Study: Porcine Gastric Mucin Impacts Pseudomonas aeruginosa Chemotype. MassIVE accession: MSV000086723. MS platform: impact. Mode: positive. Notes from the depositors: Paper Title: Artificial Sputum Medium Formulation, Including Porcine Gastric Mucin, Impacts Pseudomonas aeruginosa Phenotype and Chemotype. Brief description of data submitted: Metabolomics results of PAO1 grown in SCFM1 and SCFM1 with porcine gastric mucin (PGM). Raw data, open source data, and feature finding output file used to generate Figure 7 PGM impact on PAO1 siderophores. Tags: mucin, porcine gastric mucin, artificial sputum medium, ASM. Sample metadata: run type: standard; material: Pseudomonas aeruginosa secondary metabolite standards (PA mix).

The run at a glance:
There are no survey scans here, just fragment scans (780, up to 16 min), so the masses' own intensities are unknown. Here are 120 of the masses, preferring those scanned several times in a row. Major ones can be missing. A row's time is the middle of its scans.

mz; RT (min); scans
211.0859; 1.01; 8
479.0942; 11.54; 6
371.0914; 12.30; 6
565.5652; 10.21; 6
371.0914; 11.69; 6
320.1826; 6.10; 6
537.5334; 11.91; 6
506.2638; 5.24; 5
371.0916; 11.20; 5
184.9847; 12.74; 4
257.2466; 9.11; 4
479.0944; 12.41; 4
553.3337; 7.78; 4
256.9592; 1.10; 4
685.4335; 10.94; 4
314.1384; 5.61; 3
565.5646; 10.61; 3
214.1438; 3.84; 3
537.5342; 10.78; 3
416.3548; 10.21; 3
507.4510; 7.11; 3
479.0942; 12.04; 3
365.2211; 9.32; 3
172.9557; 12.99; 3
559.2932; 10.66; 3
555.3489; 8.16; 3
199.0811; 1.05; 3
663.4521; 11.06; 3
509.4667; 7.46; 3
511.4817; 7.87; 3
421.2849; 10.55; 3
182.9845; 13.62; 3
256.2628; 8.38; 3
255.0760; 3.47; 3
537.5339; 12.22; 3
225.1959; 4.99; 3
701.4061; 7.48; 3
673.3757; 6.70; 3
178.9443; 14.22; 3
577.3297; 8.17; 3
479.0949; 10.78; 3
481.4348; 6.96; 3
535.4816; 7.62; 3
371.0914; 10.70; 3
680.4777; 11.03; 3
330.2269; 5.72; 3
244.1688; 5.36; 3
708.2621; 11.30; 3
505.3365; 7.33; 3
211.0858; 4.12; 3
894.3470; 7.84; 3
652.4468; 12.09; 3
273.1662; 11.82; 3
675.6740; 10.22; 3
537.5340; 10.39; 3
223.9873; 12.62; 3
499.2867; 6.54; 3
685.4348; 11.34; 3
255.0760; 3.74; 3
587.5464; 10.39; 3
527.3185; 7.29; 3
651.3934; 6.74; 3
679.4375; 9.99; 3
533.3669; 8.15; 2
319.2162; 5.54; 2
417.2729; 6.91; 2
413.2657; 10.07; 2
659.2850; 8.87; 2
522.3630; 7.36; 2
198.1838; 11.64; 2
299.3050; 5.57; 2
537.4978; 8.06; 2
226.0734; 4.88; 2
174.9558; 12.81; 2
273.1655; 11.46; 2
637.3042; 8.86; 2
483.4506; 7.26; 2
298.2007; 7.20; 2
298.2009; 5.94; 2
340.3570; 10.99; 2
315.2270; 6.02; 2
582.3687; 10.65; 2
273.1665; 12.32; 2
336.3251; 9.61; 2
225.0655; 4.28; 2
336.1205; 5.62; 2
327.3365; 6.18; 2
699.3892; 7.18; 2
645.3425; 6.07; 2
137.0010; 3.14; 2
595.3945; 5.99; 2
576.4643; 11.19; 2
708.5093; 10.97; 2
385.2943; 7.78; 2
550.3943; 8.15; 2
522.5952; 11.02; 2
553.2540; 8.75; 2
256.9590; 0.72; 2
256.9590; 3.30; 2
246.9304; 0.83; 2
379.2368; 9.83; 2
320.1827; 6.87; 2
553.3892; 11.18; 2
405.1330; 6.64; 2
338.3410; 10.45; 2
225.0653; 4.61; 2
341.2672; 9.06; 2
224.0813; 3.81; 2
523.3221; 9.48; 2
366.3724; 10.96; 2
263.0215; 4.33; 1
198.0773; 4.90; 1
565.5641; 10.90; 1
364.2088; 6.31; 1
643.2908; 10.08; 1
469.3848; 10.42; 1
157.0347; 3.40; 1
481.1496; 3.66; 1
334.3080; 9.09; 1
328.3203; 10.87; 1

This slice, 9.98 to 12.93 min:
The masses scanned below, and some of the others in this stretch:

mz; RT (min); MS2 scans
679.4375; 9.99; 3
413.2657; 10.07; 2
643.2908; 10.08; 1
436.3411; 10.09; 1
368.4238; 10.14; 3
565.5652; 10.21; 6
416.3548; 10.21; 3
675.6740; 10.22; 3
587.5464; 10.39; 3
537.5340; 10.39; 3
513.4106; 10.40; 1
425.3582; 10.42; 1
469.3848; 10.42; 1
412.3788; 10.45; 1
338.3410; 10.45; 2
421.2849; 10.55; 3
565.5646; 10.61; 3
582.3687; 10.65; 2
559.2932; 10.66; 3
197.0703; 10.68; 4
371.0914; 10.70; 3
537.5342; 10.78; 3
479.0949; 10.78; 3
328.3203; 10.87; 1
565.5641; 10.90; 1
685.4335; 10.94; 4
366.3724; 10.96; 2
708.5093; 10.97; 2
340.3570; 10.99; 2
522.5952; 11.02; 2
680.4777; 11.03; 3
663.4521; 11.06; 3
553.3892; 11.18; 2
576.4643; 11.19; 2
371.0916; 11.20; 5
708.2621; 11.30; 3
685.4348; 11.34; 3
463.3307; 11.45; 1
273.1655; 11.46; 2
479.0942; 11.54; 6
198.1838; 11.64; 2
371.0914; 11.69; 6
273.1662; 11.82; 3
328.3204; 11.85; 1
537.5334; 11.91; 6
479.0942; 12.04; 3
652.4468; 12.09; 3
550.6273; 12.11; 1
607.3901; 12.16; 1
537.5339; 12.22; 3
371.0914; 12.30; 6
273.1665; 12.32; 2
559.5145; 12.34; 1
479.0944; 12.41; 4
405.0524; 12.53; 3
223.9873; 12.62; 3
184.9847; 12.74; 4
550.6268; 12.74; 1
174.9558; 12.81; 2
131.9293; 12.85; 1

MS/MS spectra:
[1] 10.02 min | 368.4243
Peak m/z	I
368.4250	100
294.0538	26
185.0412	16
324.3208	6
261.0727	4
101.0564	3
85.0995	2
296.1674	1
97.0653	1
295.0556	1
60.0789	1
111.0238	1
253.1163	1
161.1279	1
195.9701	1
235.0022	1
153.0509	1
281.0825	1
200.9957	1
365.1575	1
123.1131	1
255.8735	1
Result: Ion formula probably C25H54N+. This scan alone may not settle the call.

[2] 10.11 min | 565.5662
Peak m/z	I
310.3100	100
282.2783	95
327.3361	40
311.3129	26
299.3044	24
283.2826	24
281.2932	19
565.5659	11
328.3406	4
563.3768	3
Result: [M+H]+ of C36H72N2O2; probably N-[2-(hexadecanoylamino)ethyl]octadecanamide, CCCCCCCCCCCCCCCCCC(=O)NCCNC(=O)CCCCCCCCCCCCCCC or a near isomer. Confidence 0.73. Likely class: Fatty Acyls.
Peak assignments: 565.5659 C36H73N2O2+ (precursor); 327.3361 C20H43N2O+; 310.3100 C20H40NO+; 299.3044 C18H39N2O+; 282.2783 C18H36NO+

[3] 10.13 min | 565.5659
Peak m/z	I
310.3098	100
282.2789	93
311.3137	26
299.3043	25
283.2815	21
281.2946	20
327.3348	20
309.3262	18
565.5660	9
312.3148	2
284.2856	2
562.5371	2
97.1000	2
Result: [M+H]+ of C36H72N2O2; probably N-[2-(hexadecanoylamino)ethyl]octadecanamide, CCCCCCCCCCCCCCCCCC(=O)NCCNC(=O)CCCCCCCCCCCCCCC or a near isomer. Confidence 0.73. Likely class: Fatty Acyls.
Peak assignments: 565.5660 C36H73N2O2+ (precursor); 327.3348 C20H43N2O+; 310.3098 C20H40NO+; 309.3262 C20H41N2+; 299.3043 C18H39N2O+; 282.2789 C18H36NO+; 281.2946 C18H37N2+

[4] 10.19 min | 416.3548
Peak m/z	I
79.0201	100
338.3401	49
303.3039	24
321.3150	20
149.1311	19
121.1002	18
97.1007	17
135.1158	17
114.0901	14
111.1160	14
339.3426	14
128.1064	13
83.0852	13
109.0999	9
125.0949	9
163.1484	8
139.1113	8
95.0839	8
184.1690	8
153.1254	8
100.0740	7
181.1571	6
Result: By mass alone: 163.1484 C12H19+, 139.1113 C9H15O+, 121.1002 C9H13+, 111.1160 C8H15+, 97.1007 C7H13+, 83.0852 C6H11+. No confident formula. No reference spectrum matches.

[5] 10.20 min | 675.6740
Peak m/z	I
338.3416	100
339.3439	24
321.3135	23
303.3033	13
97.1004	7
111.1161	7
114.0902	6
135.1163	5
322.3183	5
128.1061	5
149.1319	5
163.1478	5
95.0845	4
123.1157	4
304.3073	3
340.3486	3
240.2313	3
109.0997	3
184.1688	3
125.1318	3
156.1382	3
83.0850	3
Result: The ion is C44H87N2O2+. Confidence 0.99. Likely class: Fatty Acyls.
Peak assignments: 338.3416 C22H44NO+; 321.3135 C22H41O+; 303.3033 C22H39+; 163.1478 C12H19+; 149.1319 C11H17+; 135.1163 C10H15+; 128.1061 C7H14NO+; 114.0902 C6H12NO+; 111.1161 C8H15+; 97.1004 C7H13+; 95.0845 C7H11+

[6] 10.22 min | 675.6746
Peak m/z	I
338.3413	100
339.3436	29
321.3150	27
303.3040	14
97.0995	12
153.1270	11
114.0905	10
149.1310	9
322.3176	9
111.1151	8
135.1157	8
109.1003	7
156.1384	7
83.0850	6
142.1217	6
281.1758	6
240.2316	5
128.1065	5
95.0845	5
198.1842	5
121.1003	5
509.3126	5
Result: The ion is C44H87N2O2+. Confidence 0.99. Likely class: Fatty Acyls.
Peak assignments: 338.3413 C22H44NO+; 321.3150 C22H41O+; 303.3040 C22H39+; 240.2316 C15H30NO+; 198.1842 C12H24NO+; 156.1384 C9H18NO+; 153.1270 C10H17O+; 142.1217 C8H16NO+; 135.1157 C10H15+; 128.1065 C7H14NO+; 121.1003 C9H13+; 114.0905 C6H12NO+; 109.1003 C8H13+; 95.0845 C7H11+; 83.0850 C6H11+

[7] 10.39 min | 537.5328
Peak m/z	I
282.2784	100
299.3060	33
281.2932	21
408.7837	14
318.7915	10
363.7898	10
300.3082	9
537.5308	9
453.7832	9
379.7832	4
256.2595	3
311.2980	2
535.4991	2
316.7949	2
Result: Ion C34H69N2O2+, likely [M+H]+ of C34H68N2O2; structure open. Confidence 0.92. Likely class: Fatty Acyls.
Peak assignments: 537.5308 C34H69N2O2+ (precursor); 299.3060 C18H39N2O+; 282.2784 C18H36NO+
Ranked candidates for C34H68N2O2 [M+H]+: N-[2-(hexadecanoylamino)ethyl]hexadecanamide, CCCCCCCCCCCCCCCC(=O)NCCNC(=O)CCCCCCCCCCCCCCC, p=0.36; something else, p=0.64

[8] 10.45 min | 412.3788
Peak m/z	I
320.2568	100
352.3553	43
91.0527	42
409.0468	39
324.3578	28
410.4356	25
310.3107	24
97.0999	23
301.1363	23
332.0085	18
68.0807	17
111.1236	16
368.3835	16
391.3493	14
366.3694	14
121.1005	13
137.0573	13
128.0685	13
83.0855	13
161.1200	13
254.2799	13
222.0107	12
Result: Ion formula probably C25H50NO3+.

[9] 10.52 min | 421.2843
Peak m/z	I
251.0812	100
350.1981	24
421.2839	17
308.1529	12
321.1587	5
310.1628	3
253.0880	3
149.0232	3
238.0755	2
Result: Ion C27H37N2O2+, likely [M+H]+ of C27H36N2O2; structure open. Confidence 0.96. Likely class: Anthracenes.
Peak assignments: 421.2839 C27H37N2O2+ (precursor); 350.1981 C22H26N2O2+•; 321.1587 C20H21N2O2+; 251.0812 C15H11N2O2+
Ranked candidates for C27H36N2O2 [M+H]+: 1-(2-ethylhexylamino)-4-(pentylamino)anthracene-9,10-dione, CCCCCNc1ccc(NCC(CC)CCCC)c2c1C(=O)c1ccccc1C2=O, p=0.10; CCCCCCCCNc1ccc(NCCCCC)c2c1C(=O)c1ccccc1C2=O (in silico), p=0.09; CCCCC(CC)CNc1ccc(NCCC(C)C)c2c1C(=O)c1ccccc1C2=O, p=0.09; something else, p=0.72

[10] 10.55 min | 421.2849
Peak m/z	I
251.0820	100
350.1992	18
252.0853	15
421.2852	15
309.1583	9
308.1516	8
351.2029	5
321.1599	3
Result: Ion C27H37N2O2+, likely [M+H]+ of C27H36N2O2; structure open. Confidence 0.99. Likely class: Anthracenes.
Peak assignments: 421.2852 C27H37N2O2+ (precursor); 350.1992 C22H26N2O2+•; 309.1583 C19H21N2O2+; 251.0820 C15H11N2O2+
Ranked candidates for C27H36N2O2 [M+H]+: 1-(2-ethylhexylamino)-4-(pentylamino)anthracene-9,10-dione, CCCCCNc1ccc(NCC(CC)CCCC)c2c1C(=O)c1ccccc1C2=O, p=0.10; CCCCCCCCNc1ccc(NCCCCC)c2c1C(=O)c1ccccc1C2=O (in silico), p=0.09; CCCCC(CC)CNc1ccc(NCCC(C)C)c2c1C(=O)c1ccccc1C2=O, p=0.09; something else, p=0.72

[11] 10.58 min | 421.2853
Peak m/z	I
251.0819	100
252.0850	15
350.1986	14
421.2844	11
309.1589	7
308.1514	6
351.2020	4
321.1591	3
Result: Ion C27H37N2O2+, likely [M+H]+ of C27H36N2O2; structure open. Confidence 0.99. Likely class: Anthracenes.
Peak assignments: 421.2844 C27H37N2O2+ (precursor); 350.1986 C22H26N2O2+•; 309.1589 C19H21N2O2+; 251.0819 C15H11N2O2+
Ranked candidates for C27H36N2O2 [M+H]+: 1-(2-ethylhexylamino)-4-(pentylamino)anthracene-9,10-dione, CCCCCNc1ccc(NCC(CC)CCCC)c2c1C(=O)c1ccccc1C2=O, p=0.10; CCCCCCCCNc1ccc(NCCCCC)c2c1C(=O)c1ccccc1C2=O (in silico), p=0.09; CCCCC(CC)CNc1ccc(NCCC(C)C)c2c1C(=O)c1ccccc1C2=O, p=0.09; something else, p=0.72

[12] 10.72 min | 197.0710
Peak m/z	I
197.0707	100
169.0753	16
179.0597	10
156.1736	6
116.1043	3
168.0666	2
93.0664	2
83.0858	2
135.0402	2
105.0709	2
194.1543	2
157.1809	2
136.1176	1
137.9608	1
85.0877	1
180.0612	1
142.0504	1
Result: Ion C12H9N2O+, likely [M+H]+ of C12H8N2O; structure open. Confidence 0.98.
Peak assignments: 197.0707 C12H9N2O+ (precursor); 179.0597 C12H7N2+; 169.0753 C11H9N2+

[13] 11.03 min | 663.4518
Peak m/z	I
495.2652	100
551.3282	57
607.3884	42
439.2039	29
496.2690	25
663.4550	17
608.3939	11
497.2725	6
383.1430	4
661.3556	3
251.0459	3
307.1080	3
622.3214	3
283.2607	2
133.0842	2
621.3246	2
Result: [M+H]+, C42H63O4P, C(C)(C)(C)c1ccc(OP(=O)(Oc2ccc(C(C)(C)C)cc2C(C)(C)C)Oc2ccc(C(C)(C)C)cc2C(C)(C)C)c(C(C)(C)C)c1, Tris(2,4-di-tert-butylphenyl)phosphate [level 2].
Peak assignments: 663.4550 C42H64O4P+ (precursor); 607.3884 C38H56O4P+; 551.3282 C34H48O4P+; 495.2652 C30H40O4P+; 439.2039 C26H32O4P+

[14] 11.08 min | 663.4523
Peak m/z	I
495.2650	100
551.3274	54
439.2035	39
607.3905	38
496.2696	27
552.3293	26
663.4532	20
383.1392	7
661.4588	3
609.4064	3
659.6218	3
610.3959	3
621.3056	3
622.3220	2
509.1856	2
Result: [M+H]+, C42H63O4P, CC(C)(C)c1ccc(OP(=O)(Oc2ccc(C(C)(C)C)cc2C(C)(C)C)Oc2ccc(C(C)(C)C)cc2C(C)(C)C)c(C(C)(C)C)c1, Tris(2,4-di-tert-butylphenyl)phosphate [level 2].
Peak assignments: 663.4532 C42H64O4P+ (precursor); 607.3905 C38H56O4P+; 551.3274 C34H48O4P+; 495.2650 C30H40O4P+; 439.2035 C26H32O4P+; 383.1392 C22H24O4P+

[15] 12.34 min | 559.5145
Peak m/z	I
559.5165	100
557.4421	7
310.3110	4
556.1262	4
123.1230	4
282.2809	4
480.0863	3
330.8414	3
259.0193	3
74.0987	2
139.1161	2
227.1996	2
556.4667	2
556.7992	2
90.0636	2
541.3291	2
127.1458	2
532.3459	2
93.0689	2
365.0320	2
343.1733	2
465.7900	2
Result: Ion formula probably C34H68N2NaO2+. Another ion of the same compound would help confirm this.

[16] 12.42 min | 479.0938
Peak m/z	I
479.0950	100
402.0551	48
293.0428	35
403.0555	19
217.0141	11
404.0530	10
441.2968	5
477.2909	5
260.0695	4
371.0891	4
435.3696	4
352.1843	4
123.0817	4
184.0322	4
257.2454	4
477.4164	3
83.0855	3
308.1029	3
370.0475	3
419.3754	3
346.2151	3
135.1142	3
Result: Ion formula probably C30H23S3+. This scan alone may not settle the call.

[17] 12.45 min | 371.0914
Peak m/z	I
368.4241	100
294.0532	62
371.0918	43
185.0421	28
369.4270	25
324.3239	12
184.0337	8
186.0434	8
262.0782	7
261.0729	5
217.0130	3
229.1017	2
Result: Ion formula probably C24H19S2+. Some main peaks are unassigned, so the spectrum may be mixed.

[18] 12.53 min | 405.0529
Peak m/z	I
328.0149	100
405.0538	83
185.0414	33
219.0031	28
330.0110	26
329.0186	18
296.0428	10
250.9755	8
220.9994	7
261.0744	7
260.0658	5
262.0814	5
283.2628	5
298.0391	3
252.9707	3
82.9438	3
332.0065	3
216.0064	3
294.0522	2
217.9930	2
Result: Ion C24H18ClS2+, likely [M]+ of C24H18ClS2; structure open. Confidence 0.88.
Peak assignments: 405.0538 C24H18ClS2+ (precursor); 328.0149 C18H13ClS2+•; 296.0428 C18H13ClS+•; 250.9755 C12H8ClS2+; 219.0031 C12H8ClS+; 185.0414 C12H9S+
Ranked candidates for C24H18ClS2 [M]+: Clc1ccc(Sc2ccc([S+](c3ccccc3)c3ccccc3)cc2)cc1 (in silico), p=0.18; (4-chlorophenyl)-phenyl-(4-phenylsulfanylphenyl)sulfanium, Clc1ccc([S+](c2ccccc2)c2ccc(Sc3ccccc3)cc2)cc1, p=0.08; something else, p=0.74

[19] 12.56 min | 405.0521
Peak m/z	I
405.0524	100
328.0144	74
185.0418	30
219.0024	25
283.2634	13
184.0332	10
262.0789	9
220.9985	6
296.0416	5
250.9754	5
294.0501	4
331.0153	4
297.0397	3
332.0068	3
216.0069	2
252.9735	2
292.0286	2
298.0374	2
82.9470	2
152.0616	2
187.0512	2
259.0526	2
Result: Ion C24H18ClS2+, likely [M]+ of C24H18ClS2; structure open. Confidence 0.95. Likely class: Thioethers.
Peak assignments: 405.0524 C24H18ClS2+ (precursor); 328.0144 C18H13ClS2+•; 250.9754 C12H8ClS2+; 219.0024 C12H8ClS+; 185.0418 C12H9S+; 184.0332 C12H8S+•
Ranked candidates for C24H18ClS2 [M]+: Clc1ccc(Sc2ccc([S+](c3ccccc3)c3ccccc3)cc2)cc1 (in silico), p=0.15; (4-chlorophenyl)-phenyl-(4-phenylsulfanylphenyl)sulfanium, Clc1ccc([S+](c2ccccc2)c2ccc(Sc3ccccc3)cc2)cc1, p=0.06; something else, p=0.79

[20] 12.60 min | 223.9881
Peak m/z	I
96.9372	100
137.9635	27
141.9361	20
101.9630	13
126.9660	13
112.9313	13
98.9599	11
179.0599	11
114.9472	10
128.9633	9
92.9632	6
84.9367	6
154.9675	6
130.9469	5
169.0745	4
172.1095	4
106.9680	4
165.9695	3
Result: Likely inorganic or metal-containing ion. Confidence 0.80.

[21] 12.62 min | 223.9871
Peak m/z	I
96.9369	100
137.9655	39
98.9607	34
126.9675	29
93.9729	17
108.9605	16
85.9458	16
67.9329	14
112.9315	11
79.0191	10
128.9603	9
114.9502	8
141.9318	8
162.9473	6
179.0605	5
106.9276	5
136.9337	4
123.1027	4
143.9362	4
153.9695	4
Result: Likely inorganic or metal-containing ion. Confidence 0.80.

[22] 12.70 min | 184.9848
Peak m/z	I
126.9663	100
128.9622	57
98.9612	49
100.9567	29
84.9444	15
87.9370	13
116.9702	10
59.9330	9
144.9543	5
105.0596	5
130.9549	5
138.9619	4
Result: Likely inorganic or metal-containing ion. Confidence 0.80.

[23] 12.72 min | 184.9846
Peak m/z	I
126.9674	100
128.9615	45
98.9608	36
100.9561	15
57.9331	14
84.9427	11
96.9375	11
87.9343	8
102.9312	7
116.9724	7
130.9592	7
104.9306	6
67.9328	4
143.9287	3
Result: Likely inorganic or metal-containing ion. Confidence 0.80.

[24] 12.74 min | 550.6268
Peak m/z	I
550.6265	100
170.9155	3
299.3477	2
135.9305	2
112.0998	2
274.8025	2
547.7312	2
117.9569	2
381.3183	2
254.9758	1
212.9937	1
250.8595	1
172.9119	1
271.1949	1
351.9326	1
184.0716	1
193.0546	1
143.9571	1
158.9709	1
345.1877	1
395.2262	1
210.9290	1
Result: Likely inorganic or metal-containing ion. Confidence 0.65.

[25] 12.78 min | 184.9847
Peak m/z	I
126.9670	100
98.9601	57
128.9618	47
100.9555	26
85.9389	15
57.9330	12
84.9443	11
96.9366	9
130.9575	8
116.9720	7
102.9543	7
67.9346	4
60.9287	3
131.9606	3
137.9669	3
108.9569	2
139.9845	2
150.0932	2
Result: Likely inorganic or metal-containing ion. Confidence 0.80.

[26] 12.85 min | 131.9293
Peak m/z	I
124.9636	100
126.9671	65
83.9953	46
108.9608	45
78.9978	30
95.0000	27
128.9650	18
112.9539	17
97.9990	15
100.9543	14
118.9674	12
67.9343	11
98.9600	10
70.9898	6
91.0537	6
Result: Likely inorganic or metal-containing ion. Confidence 0.65.

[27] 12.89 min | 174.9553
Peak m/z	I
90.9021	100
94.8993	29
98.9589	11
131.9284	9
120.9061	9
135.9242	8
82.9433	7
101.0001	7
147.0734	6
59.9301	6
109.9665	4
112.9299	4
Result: Likely inorganic or metal-containing ion. Confidence 0.65.

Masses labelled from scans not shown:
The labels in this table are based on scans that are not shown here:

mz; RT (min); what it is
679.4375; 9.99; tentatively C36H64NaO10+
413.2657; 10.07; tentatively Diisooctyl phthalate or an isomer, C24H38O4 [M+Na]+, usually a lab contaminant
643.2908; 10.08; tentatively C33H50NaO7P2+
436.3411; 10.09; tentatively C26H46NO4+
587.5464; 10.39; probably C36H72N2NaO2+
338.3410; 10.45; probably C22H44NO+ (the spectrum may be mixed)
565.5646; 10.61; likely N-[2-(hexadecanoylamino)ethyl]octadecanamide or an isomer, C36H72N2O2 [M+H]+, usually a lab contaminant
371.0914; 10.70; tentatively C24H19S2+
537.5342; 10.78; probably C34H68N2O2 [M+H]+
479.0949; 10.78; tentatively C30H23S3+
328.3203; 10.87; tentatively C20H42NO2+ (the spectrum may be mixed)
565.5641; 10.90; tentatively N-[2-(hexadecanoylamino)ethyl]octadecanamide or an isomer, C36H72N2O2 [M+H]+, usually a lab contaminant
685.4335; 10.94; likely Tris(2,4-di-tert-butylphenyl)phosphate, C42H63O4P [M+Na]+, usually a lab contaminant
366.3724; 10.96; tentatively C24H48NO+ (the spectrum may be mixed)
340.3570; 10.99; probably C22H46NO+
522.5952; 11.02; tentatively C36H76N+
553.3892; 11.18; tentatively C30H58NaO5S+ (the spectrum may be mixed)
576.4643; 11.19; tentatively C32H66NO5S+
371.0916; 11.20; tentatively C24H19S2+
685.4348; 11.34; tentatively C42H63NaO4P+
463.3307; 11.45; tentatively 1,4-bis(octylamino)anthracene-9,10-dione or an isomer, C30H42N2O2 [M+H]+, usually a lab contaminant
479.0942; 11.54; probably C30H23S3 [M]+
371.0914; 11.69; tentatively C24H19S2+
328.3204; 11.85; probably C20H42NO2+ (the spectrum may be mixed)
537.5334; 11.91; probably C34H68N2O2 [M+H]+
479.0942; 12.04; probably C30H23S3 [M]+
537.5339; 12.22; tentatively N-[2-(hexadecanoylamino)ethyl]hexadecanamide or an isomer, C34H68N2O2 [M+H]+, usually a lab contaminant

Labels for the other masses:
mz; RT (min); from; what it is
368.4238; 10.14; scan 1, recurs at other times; tentatively C25H54N+ (perhaps background, or a peak's tail)
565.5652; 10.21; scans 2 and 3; likely N-[2-(hexadecanoylamino)ethyl]octadecanamide or an isomer, C36H72N2O2 [M+H]+, usually a lab contaminant
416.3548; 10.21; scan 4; unknown
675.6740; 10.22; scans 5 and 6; C44H87N2O2+
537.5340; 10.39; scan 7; probably C34H68N2O2 [M+H]+
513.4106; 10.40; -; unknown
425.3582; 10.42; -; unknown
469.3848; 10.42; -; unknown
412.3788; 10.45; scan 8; tentatively C25H50NO3+
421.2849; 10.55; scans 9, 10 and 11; probably C27H36N2O2 [M+H]+
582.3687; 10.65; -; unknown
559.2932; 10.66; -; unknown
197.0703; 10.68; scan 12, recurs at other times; probably C12H8N2O [M+H]+ (perhaps background, or a peak's tail)
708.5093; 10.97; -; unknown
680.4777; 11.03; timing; probably [M+NH4]+ of the molecule that gives 663.4521 (putatively Tris(2,4-di-tert-butylphenyl)phosphate), usually a lab contaminant
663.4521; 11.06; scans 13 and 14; putatively Tris(2,4-di-tert-butylphenyl)phosphate, C42H63O4P [M+H]+, usually a lab contaminant
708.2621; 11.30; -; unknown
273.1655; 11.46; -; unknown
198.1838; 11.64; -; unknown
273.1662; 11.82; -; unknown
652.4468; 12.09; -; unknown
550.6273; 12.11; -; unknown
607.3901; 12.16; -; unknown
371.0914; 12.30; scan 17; tentatively C24H19S2+ (the spectrum may be mixed)
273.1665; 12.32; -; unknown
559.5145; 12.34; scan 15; tentatively C34H68N2NaO2+
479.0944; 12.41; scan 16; tentatively C30H23S3+
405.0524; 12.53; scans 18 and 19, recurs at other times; probably C24H18ClS2 [M]+ (perhaps background, or a peak's tail)
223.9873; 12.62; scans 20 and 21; probably an inorganic or metal-containing ion
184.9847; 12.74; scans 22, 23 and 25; probably an inorganic or metal-containing ion
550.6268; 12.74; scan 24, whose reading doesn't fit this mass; unknown
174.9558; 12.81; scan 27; probably an inorganic or metal-containing ion
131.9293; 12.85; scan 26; probably an inorganic or metal-containing ion

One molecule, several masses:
- At 11.06 min, 2 masses probably come from one molecule, putatively Tris(2,4-di-tert-butylphenyl)phosphate (C42H63O4P), usually a lab contaminant: 663.4521 [M+H]+ and 680.4777 [M+NH4]+.